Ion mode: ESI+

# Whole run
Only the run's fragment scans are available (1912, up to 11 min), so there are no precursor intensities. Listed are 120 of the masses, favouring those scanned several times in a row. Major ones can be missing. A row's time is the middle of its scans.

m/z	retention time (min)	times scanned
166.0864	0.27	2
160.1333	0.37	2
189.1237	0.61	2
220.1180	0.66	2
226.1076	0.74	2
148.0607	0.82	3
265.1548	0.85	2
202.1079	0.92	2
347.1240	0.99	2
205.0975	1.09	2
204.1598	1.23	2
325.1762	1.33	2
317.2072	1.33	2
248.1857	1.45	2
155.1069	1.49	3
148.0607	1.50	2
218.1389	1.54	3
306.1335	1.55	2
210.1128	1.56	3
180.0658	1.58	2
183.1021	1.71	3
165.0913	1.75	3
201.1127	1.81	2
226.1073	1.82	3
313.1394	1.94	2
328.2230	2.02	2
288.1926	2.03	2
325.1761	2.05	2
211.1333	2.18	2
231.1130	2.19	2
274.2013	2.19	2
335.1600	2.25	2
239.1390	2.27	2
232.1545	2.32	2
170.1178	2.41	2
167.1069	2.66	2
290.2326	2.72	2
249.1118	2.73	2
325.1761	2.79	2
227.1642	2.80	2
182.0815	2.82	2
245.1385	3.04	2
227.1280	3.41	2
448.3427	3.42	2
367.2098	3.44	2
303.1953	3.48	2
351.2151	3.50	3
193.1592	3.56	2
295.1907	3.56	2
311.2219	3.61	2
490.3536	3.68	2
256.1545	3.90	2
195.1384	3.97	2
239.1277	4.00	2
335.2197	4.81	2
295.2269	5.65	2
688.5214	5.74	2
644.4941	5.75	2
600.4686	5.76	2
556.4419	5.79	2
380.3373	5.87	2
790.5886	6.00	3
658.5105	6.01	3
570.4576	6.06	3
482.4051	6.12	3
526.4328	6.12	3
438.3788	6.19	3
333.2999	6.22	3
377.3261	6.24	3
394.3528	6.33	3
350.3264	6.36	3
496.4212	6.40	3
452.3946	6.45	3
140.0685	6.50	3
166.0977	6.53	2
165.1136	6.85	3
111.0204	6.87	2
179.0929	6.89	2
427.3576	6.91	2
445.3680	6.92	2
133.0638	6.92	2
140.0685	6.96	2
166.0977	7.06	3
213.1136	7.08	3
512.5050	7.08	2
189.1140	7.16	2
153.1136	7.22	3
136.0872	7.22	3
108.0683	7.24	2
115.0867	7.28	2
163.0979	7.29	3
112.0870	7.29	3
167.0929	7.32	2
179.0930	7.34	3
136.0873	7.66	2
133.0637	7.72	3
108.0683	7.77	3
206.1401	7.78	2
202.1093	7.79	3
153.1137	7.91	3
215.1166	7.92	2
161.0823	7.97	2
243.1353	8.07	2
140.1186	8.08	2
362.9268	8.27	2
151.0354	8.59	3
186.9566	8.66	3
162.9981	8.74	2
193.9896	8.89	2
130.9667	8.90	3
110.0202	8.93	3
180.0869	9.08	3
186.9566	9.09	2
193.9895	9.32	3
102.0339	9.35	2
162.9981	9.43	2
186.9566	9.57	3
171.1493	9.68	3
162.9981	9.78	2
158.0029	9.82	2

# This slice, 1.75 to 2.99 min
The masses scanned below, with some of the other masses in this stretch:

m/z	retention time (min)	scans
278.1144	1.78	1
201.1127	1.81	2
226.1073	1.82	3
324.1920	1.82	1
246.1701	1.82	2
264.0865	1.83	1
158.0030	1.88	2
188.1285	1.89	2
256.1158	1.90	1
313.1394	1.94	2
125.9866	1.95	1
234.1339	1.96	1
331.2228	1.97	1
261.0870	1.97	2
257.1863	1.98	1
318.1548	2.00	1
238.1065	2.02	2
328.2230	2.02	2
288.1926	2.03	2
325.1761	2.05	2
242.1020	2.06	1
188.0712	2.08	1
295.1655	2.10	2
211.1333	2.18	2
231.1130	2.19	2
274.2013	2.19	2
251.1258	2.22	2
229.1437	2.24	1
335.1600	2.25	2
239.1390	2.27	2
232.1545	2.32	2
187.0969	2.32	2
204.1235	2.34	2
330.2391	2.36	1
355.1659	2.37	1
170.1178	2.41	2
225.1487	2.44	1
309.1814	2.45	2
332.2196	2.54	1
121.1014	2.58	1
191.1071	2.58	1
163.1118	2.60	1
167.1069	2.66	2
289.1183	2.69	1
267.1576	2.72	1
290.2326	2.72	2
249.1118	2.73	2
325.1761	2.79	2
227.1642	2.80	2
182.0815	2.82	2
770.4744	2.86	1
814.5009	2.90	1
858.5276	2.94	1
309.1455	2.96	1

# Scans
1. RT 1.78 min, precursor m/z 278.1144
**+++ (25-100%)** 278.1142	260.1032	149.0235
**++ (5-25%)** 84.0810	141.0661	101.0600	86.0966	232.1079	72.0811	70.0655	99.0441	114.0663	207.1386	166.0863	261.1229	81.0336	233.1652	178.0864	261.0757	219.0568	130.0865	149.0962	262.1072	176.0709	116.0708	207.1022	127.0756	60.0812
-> Ion C13H16N3O4+, likely [M+H]+ of C13H15N3O4; structure open. A better scan would help confirm this.
Peak formulas, by exact mass:
60.0812 C3H10N+
70.0655 C4H8N+
72.0811 C4H10N+
81.0336 C5H5O+
84.0810 C5H10N+
86.0966 C5H12N+
99.0441 C5H7O2+
101.0600 C5H9O2+
114.0663 C4H8N3O+
116.0708 C5H10NO2+
127.0756 C7H11O2+
130.0865 C6H12NO2+
141.0661 C6H9N2O2+
149.0235 C8H5O3+
149.0962 C10H13O+
166.0863 C9H12NO2+
176.0709 C10H10NO2+
178.0864 C10H12NO2+
207.1022 C12H15O3+
232.1079 C12H14N3O2+
260.1032 C13H14N3O3+
278.1142 C13H16N3O4+ (precursor)

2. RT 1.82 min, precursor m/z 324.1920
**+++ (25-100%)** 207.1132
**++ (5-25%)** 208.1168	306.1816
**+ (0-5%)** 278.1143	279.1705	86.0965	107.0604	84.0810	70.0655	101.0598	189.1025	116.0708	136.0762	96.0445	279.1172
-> Tentative composition C16H26N3O4+.
Peak formulas, by exact mass:
86.0965 C5H12N+
207.1132 C11H15N2O2+
279.1705 C15H23N2O3+
306.1816 C16H24N3O3+

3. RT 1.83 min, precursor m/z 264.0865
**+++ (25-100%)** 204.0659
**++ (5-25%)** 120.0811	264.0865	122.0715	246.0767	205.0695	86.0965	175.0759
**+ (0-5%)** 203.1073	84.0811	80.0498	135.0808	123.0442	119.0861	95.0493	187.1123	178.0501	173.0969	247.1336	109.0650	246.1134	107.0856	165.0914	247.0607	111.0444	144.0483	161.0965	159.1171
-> Ion formula C13H14NO5+; adduct and structure open.
Peak formulas, by exact mass:
80.0498 C5H6N+
84.0811 C5H10N+
120.0811 C8H10N+
135.0808 C9H11O+
175.0759 C11H11O2+
204.0659 C11H10NO3+
246.0767 C13H12NO4+
264.0865 C13H14NO5+ (precursor)

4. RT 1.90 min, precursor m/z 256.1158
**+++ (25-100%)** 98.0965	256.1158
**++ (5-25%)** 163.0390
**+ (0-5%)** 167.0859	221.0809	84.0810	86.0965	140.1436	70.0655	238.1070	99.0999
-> Ion C10H19NNaO5+, likely [M+Na]+ of C10H19NO5; structure open. Another ion of the same compound would help confirm this.
Peak formulas, by exact mass:
98.0965 C6H12N+
256.1158 C10H19NNaO5+ (precursor)

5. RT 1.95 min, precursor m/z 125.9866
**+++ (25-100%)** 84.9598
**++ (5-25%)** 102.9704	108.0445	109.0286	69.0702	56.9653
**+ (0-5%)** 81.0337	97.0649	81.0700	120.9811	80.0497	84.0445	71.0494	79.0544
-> Reads as calcium adduct ion (CaC3H4NO2+).

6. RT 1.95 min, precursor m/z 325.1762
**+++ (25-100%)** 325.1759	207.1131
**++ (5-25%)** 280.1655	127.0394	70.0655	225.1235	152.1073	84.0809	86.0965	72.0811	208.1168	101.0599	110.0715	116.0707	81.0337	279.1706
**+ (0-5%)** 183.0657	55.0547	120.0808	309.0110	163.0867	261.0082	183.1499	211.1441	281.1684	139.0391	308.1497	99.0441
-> Tentative composition C16H25N2O5+. A better scan would help confirm this.
Peak formulas, by exact mass:
55.0547 C4H7+
70.0655 C4H8N+
72.0811 C4H10N+
81.0337 C5H5O+
84.0809 C5H10N+
86.0965 C5H12N+
99.0441 C5H7O2+
101.0599 C5H9O2+
116.0707 C5H10NO2+
120.0808 C8H10N+
127.0394 C6H7O3+
139.0391 C7H7O3+
152.1073 C9H14NO+
163.0867 C9H11N2O+
183.0657 C9H11O4+
183.1499 C10H19N2O+
207.1131 C11H15N2O2+
211.1441 C11H19N2O2+
225.1235 C11H17N2O3+
279.1706 C15H23N2O3+
308.1497 C16H22NO5+
325.1759 C16H25N2O5+ (precursor)

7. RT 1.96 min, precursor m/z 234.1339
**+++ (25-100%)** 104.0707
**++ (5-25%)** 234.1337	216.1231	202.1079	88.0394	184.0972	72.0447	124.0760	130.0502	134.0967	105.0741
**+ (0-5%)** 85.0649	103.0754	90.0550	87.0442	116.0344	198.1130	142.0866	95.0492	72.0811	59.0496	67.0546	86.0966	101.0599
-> Elutes with scan 4, and the two masses fit one molecule, C10H19NO5, as [M+Na]+ there and [M+H]+ here. [M+H]+ of C10H19NO5; best candidate, uncertain: Methyl pantothenate, COC(=O)CCNC(=O)C(O)C(C)(C)CO.
Chance of each structure for C10H19NO5 [M+H]+:
Methyl pantothenate, COC(=O)CCNC(=O)C(O)C(C)(C)CO, p=0.64
not listed, p=0.36
Peak formulas, by exact mass:
72.0447 C3H6NO+
85.0649 C5H9O+
87.0442 C4H7O2+
88.0394 C3H6NO2+
90.0550 C3H8NO2+
103.0754 C5H11O2+
104.0707 C4H10NO2+
124.0760 C7H10NO+
130.0502 C5H8NO3+
134.0967 C9H12N+
184.0972 C9H14NO3+
202.1079 C9H16NO4+
216.1231 C10H18NO4+
234.1337 C10H20NO5+ (precursor)

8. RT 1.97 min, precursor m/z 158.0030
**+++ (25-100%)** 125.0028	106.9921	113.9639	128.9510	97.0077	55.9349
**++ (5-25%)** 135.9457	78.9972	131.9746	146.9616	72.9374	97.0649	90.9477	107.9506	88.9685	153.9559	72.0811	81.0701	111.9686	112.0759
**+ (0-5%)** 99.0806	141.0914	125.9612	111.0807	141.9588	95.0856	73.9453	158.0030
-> Reads as iron adduct ion (FeC5H10O2+).

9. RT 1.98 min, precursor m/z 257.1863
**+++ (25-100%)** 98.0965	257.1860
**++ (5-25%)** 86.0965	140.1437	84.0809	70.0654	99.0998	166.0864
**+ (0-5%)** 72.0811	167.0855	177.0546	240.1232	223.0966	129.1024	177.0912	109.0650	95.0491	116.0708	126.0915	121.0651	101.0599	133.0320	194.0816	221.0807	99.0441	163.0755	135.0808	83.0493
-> Ion C13H25N2O3+, likely [M+H]+ of C13H24N2O3; structure open.
Peak formulas, by exact mass:
70.0654 C4H8N+
72.0811 C4H10N+
84.0809 C5H10N+
86.0965 C5H12N+
98.0965 C6H12N+
140.1437 C9H18N+
257.1860 C13H25N2O3+ (precursor)

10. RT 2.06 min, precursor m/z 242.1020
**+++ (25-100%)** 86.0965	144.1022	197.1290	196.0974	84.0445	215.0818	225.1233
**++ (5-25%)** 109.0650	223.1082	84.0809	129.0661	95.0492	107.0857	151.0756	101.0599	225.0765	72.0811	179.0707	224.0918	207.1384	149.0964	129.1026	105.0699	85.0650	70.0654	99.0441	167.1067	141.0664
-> Tentative composition C11H16NO5+.
Peak formulas, by exact mass:
70.0654 C4H8N+
72.0811 C4H10N+
84.0445 C4H6NO+
84.0809 C5H10N+
85.0650 C5H9O+
86.0965 C5H12N+
95.0492 C6H7O+
99.0441 C5H7O2+
101.0599 C5H9O2+
105.0699 C8H9+
107.0857 C8H11+
109.0650 C7H9O+
144.1022 C7H14NO2+
149.0964 C10H13O+
151.0756 C9H11O2+
167.1067 C10H15O2+
179.0707 C10H11O3+
196.0974 C10H14NO3+
224.0918 C11H14NO4+
225.0765 C11H13O5+

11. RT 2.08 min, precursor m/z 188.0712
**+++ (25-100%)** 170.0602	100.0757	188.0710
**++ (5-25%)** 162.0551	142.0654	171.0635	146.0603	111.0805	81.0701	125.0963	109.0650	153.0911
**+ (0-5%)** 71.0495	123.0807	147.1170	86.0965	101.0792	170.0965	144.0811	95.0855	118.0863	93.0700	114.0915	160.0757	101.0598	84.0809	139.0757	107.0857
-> Ion formula C11H10NO2+; adduct and structure open. May be an in-source fragment.
Peak formulas, by exact mass:
142.0654 C10H8N+
146.0603 C9H8NO+
162.0551 C9H8NO2+
170.0602 C11H8NO+
188.0710 C11H10NO2+ (precursor)

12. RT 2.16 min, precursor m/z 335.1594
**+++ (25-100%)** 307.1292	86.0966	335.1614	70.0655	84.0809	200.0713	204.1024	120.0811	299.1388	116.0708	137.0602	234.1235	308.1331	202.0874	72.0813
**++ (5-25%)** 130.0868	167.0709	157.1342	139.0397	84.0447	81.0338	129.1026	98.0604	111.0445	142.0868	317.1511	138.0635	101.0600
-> Neutral losses: C2H4 to 307.1292, 2 H2O to 299.1388. Ranked ion formulas (unconfirmed): C17H23N2O5+, score 0.77. The first would be C17H22N2O5 as [M+H]+. Under C17H23N2O5+: fragments: 317.1511 C17H21N2O4+, 307.1292 C15H19N2O5+, 299.1388 C17H19N2O3+, 204.1024 C12H14NO2+, 202.0874 C12H12NO2+, 200.0713 C12H10NO2+, 167.0709 C9H11O3+, 157.1342 C8H17N2O+, 142.0868 C7H12NO2+, 139.0397 C7H7O3+, 137.0602 C8H9O2+, 130.0868 C6H12NO2+, 129.1026 C6H13N2O+, 120.0811 C8H10N+, 116.0708 C5H10NO2+, 111.0445 C6H7O2+, 101.0600 C5H9O2+, 98.0604 C5H8NO+, 86.0966 C5H12N+, 84.0809 C5H10N+, 84.0447 C4H6NO+, 81.0338 C5H5O+, 72.0813 C4H10N+, 70.0655 C4H8N+.

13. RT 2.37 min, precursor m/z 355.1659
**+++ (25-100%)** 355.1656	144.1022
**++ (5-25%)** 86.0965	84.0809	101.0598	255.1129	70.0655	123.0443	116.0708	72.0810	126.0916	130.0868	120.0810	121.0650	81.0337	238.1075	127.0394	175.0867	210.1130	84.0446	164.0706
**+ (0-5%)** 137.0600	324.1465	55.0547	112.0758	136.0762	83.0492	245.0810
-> Ranked ion formulas (unconfirmed): C20H23N2O4+, score 0.50. The first would be C20H22N2O4 as [M+H]+. Under C20H23N2O4+: assigned product ions: 255.1129 C15H15N2O2+, 245.0810 C14H13O4+, 238.1075 C12H16NO4+, 210.1130 C11H16NO3+, 175.0867 C10H11N2O+, 164.0706 C9H10NO2+, 144.1022 C7H14NO2+, 137.0600 C8H9O2+, 136.0762 C8H10NO+, 130.0868 C6H12NO2+, 127.0394 C6H7O3+, 126.0916 C7H12NO+, 123.0443 C7H7O2+, 121.0650 C8H9O+, 120.0810 C8H10N+, 116.0708 C5H10NO2+, 112.0758 C6H10NO+, 101.0598 C5H9O2+, 86.0965 C5H12N+, 84.0809 C5H10N+, 84.0446 C4H6NO+, 83.0492 C5H7O+, 81.0337 C5H5O+, 72.0810 C4H10N+, 70.0655 C4H8N+, 55.0547 C4H7+.

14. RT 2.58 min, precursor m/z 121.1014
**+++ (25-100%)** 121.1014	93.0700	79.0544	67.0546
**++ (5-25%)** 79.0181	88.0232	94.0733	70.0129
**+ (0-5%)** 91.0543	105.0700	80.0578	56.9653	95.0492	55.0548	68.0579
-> Ion formula C9H13+; adduct and structure open.
Peak formulas, by exact mass:
67.0546 C5H7+
79.0544 C6H7+
91.0543 C7H7+
93.0700 C7H9+
105.0700 C8H9+
121.1014 C9H13+ (precursor)

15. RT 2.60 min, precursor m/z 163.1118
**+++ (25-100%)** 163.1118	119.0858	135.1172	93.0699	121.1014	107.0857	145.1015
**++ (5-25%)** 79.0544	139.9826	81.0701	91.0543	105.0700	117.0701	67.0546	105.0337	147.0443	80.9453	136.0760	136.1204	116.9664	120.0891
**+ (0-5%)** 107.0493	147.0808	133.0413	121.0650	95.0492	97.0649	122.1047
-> Ion formula C11H15O+; adduct and structure open.
Peak formulas, by exact mass:
67.0546 C5H7+
79.0544 C6H7+
81.0701 C6H9+
91.0543 C7H7+
93.0699 C7H9+
95.0492 C6H7O+
97.0649 C6H9O+
105.0337 C7H5O+
105.0700 C8H9+
107.0493 C7H7O+
107.0857 C8H11+
117.0701 C9H9+
119.0858 C9H11+
121.0650 C8H9O+
121.1014 C9H13+
135.1172 C10H15+
145.1015 C11H13+
147.0808 C10H11O+
163.1118 C11H15O+ (precursor)

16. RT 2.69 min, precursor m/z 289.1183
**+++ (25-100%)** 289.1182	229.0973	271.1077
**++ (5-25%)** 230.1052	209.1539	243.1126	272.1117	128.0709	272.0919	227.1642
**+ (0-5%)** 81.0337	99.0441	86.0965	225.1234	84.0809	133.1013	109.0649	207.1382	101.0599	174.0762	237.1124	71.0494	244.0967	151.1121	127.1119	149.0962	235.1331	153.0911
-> Ion C15H17N2O4+, likely [M+H]+ of C15H16N2O4; structure open.
Peak formulas, by exact mass:
71.0494 C4H7O+
81.0337 C5H5O+
84.0809 C5H10N+
86.0965 C5H12N+
99.0441 C5H7O2+
101.0599 C5H9O2+
109.0649 C7H9O+
128.0709 C6H10NO2+
133.1013 C10H13+
149.0962 C10H13O+
153.0911 C9H13O2+
174.0762 C7H12NO4+
229.0973 C13H13N2O2+
230.1052 C13H14N2O2+•
243.1126 C14H15N2O2+
244.0967 C14H14NO3+
271.1077 C15H15N2O3+
272.0919 C15H14NO4+
289.1182 C15H17N2O4+ (precursor)

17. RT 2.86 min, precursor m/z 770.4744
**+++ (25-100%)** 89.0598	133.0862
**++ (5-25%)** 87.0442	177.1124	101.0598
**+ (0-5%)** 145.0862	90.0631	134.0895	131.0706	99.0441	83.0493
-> Ion C33H72NO18+, likely [M+NH4]+ of C33H68O18; structure open.
Chance of each structure for C33H68O18 [M+NH4]+:
OCCOCCOCCOCCOCCOCC(COCCOCCOCCOCCOCCO)OCCOCCOCCOCCOCCO, p=0.13
not listed, p=0.87
Peak formulas, by exact mass:
87.0442 C4H7O2+
89.0598 C4H9O2+
101.0598 C5H9O2+
133.0862 C6H13O3+
145.0862 C7H13O3+
177.1124 C8H17O4+

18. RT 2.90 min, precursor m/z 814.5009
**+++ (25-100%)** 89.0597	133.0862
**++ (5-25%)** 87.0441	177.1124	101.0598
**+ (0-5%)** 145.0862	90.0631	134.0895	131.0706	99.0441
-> Ion C35H76NO19+, likely [M+NH4]+ of C35H72O19; structure open.
Chance of each structure for C35H72O19 [M+NH4]+:
OCCOCCOCCOCCOCCOCCOCCOCCOCCOCCOCCOCCOCCOCCOCCOCCOCC(O)CO (in silico), p=0.08
OCCOCCOCCOCCOCC(COCCOCCOCCO)(COCCOCCOCCOCCO)COCCOCCOCCOCCO, p=0.05
not listed, p=0.87
Peak formulas, by exact mass:
87.0441 C4H7O2+
89.0597 C4H9O2+
101.0598 C5H9O2+
133.0862 C6H13O3+
145.0862 C7H13O3+
177.1124 C8H17O4+

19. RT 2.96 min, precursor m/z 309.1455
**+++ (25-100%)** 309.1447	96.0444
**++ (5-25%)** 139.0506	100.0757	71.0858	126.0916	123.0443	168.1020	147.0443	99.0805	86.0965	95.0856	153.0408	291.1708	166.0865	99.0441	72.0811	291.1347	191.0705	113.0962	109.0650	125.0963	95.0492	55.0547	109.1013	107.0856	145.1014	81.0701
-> Tentative composition C15H21N2O5+.
Peak formulas, by exact mass:
55.0547 C4H7+
71.0858 C5H11+
72.0811 C4H10N+
81.0701 C6H9+
86.0965 C5H12N+
95.0492 C6H7O+
95.0856 C7H11+
96.0444 C5H6NO+
99.0441 C5H7O2+
99.0805 C6H11O+
100.0757 C5H10NO+
107.0856 C8H11+
109.0650 C7H9O+
109.1013 C8H13+
113.0962 C7H13O+
123.0443 C7H7O2+
125.0963 C8H13O+
126.0916 C7H12NO+
139.0506 C6H7N2O2+
145.1014 C11H13+
147.0443 C9H7O2+
166.0865 C9H12NO2+
168.1020 C9H14NO2+
191.0705 C11H11O3+
291.1347 C15H19N2O4+
309.1447 C15H21N2O5+ (precursor)

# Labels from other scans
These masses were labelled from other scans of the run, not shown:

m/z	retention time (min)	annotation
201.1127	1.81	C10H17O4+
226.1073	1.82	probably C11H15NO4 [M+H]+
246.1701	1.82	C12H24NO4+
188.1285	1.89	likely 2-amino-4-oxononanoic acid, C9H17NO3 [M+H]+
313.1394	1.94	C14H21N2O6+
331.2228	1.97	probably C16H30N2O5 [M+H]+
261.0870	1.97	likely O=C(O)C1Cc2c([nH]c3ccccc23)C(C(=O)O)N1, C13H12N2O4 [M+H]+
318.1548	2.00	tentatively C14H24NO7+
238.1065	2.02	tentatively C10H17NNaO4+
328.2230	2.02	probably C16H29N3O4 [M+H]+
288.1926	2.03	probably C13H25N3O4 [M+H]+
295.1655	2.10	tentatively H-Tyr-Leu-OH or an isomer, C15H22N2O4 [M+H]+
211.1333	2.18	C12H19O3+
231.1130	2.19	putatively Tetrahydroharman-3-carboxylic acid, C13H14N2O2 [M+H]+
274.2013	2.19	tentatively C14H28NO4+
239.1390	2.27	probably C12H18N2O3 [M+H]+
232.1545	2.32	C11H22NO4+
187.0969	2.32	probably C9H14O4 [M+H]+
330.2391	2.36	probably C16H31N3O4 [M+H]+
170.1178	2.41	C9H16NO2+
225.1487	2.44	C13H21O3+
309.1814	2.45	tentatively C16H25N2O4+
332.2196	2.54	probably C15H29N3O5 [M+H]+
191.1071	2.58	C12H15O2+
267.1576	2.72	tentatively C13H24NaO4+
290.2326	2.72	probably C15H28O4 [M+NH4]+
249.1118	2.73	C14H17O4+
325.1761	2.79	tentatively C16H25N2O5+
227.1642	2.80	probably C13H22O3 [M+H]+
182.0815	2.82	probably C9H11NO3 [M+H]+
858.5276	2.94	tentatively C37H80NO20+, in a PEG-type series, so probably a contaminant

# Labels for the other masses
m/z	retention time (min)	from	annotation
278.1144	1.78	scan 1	probably C13H15N3O4 [M+H]+
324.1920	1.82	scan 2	tentatively C16H26N3O4+
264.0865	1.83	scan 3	C13H14NO5+
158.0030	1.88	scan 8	probably an iron adduct ion
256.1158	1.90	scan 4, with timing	probably [M+Na]+ of the molecule that gives 234.1339 (tentatively Methyl pantothenate)
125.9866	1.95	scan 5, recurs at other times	probably a calcium adduct ion (perhaps background, or a peak's tail)
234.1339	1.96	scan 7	tentatively Methyl pantothenate, C10H19NO5 [M+H]+
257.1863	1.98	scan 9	probably C13H24N2O3 [M+H]+
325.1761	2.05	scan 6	tentatively C16H25N2O5+
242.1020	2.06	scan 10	tentatively C11H16NO5+
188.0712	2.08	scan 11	C11H10NO2+
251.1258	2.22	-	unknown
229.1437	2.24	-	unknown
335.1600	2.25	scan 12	unknown
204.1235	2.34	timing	probably [M+NH4]+ of the molecule that gives 187.0969 (C9H14O4)
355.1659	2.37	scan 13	unknown
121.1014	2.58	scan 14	C9H13+
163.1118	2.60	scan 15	C11H15O+
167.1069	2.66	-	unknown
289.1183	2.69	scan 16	probably C15H16N2O4 [M+H]+
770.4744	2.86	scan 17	probably C33H68O18 [M+NH4]+, in a PEG-type series, so probably a contaminant
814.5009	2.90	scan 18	probably C35H72O19 [M+NH4]+, in a PEG-type series, so probably a contaminant
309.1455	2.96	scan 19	tentatively C15H21N2O5+

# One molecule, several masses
- At 1.96 min, 2 masses probably come from one molecule, tentatively Methyl pantothenate (C10H19NO5): 234.1339 [M+H]+ and 256.1158 [M+Na]+.
- At 2.32 min, 2 masses probably come from one molecule, C9H14O4: 187.0969 [M+H]+ and 204.1235 [M+NH4]+.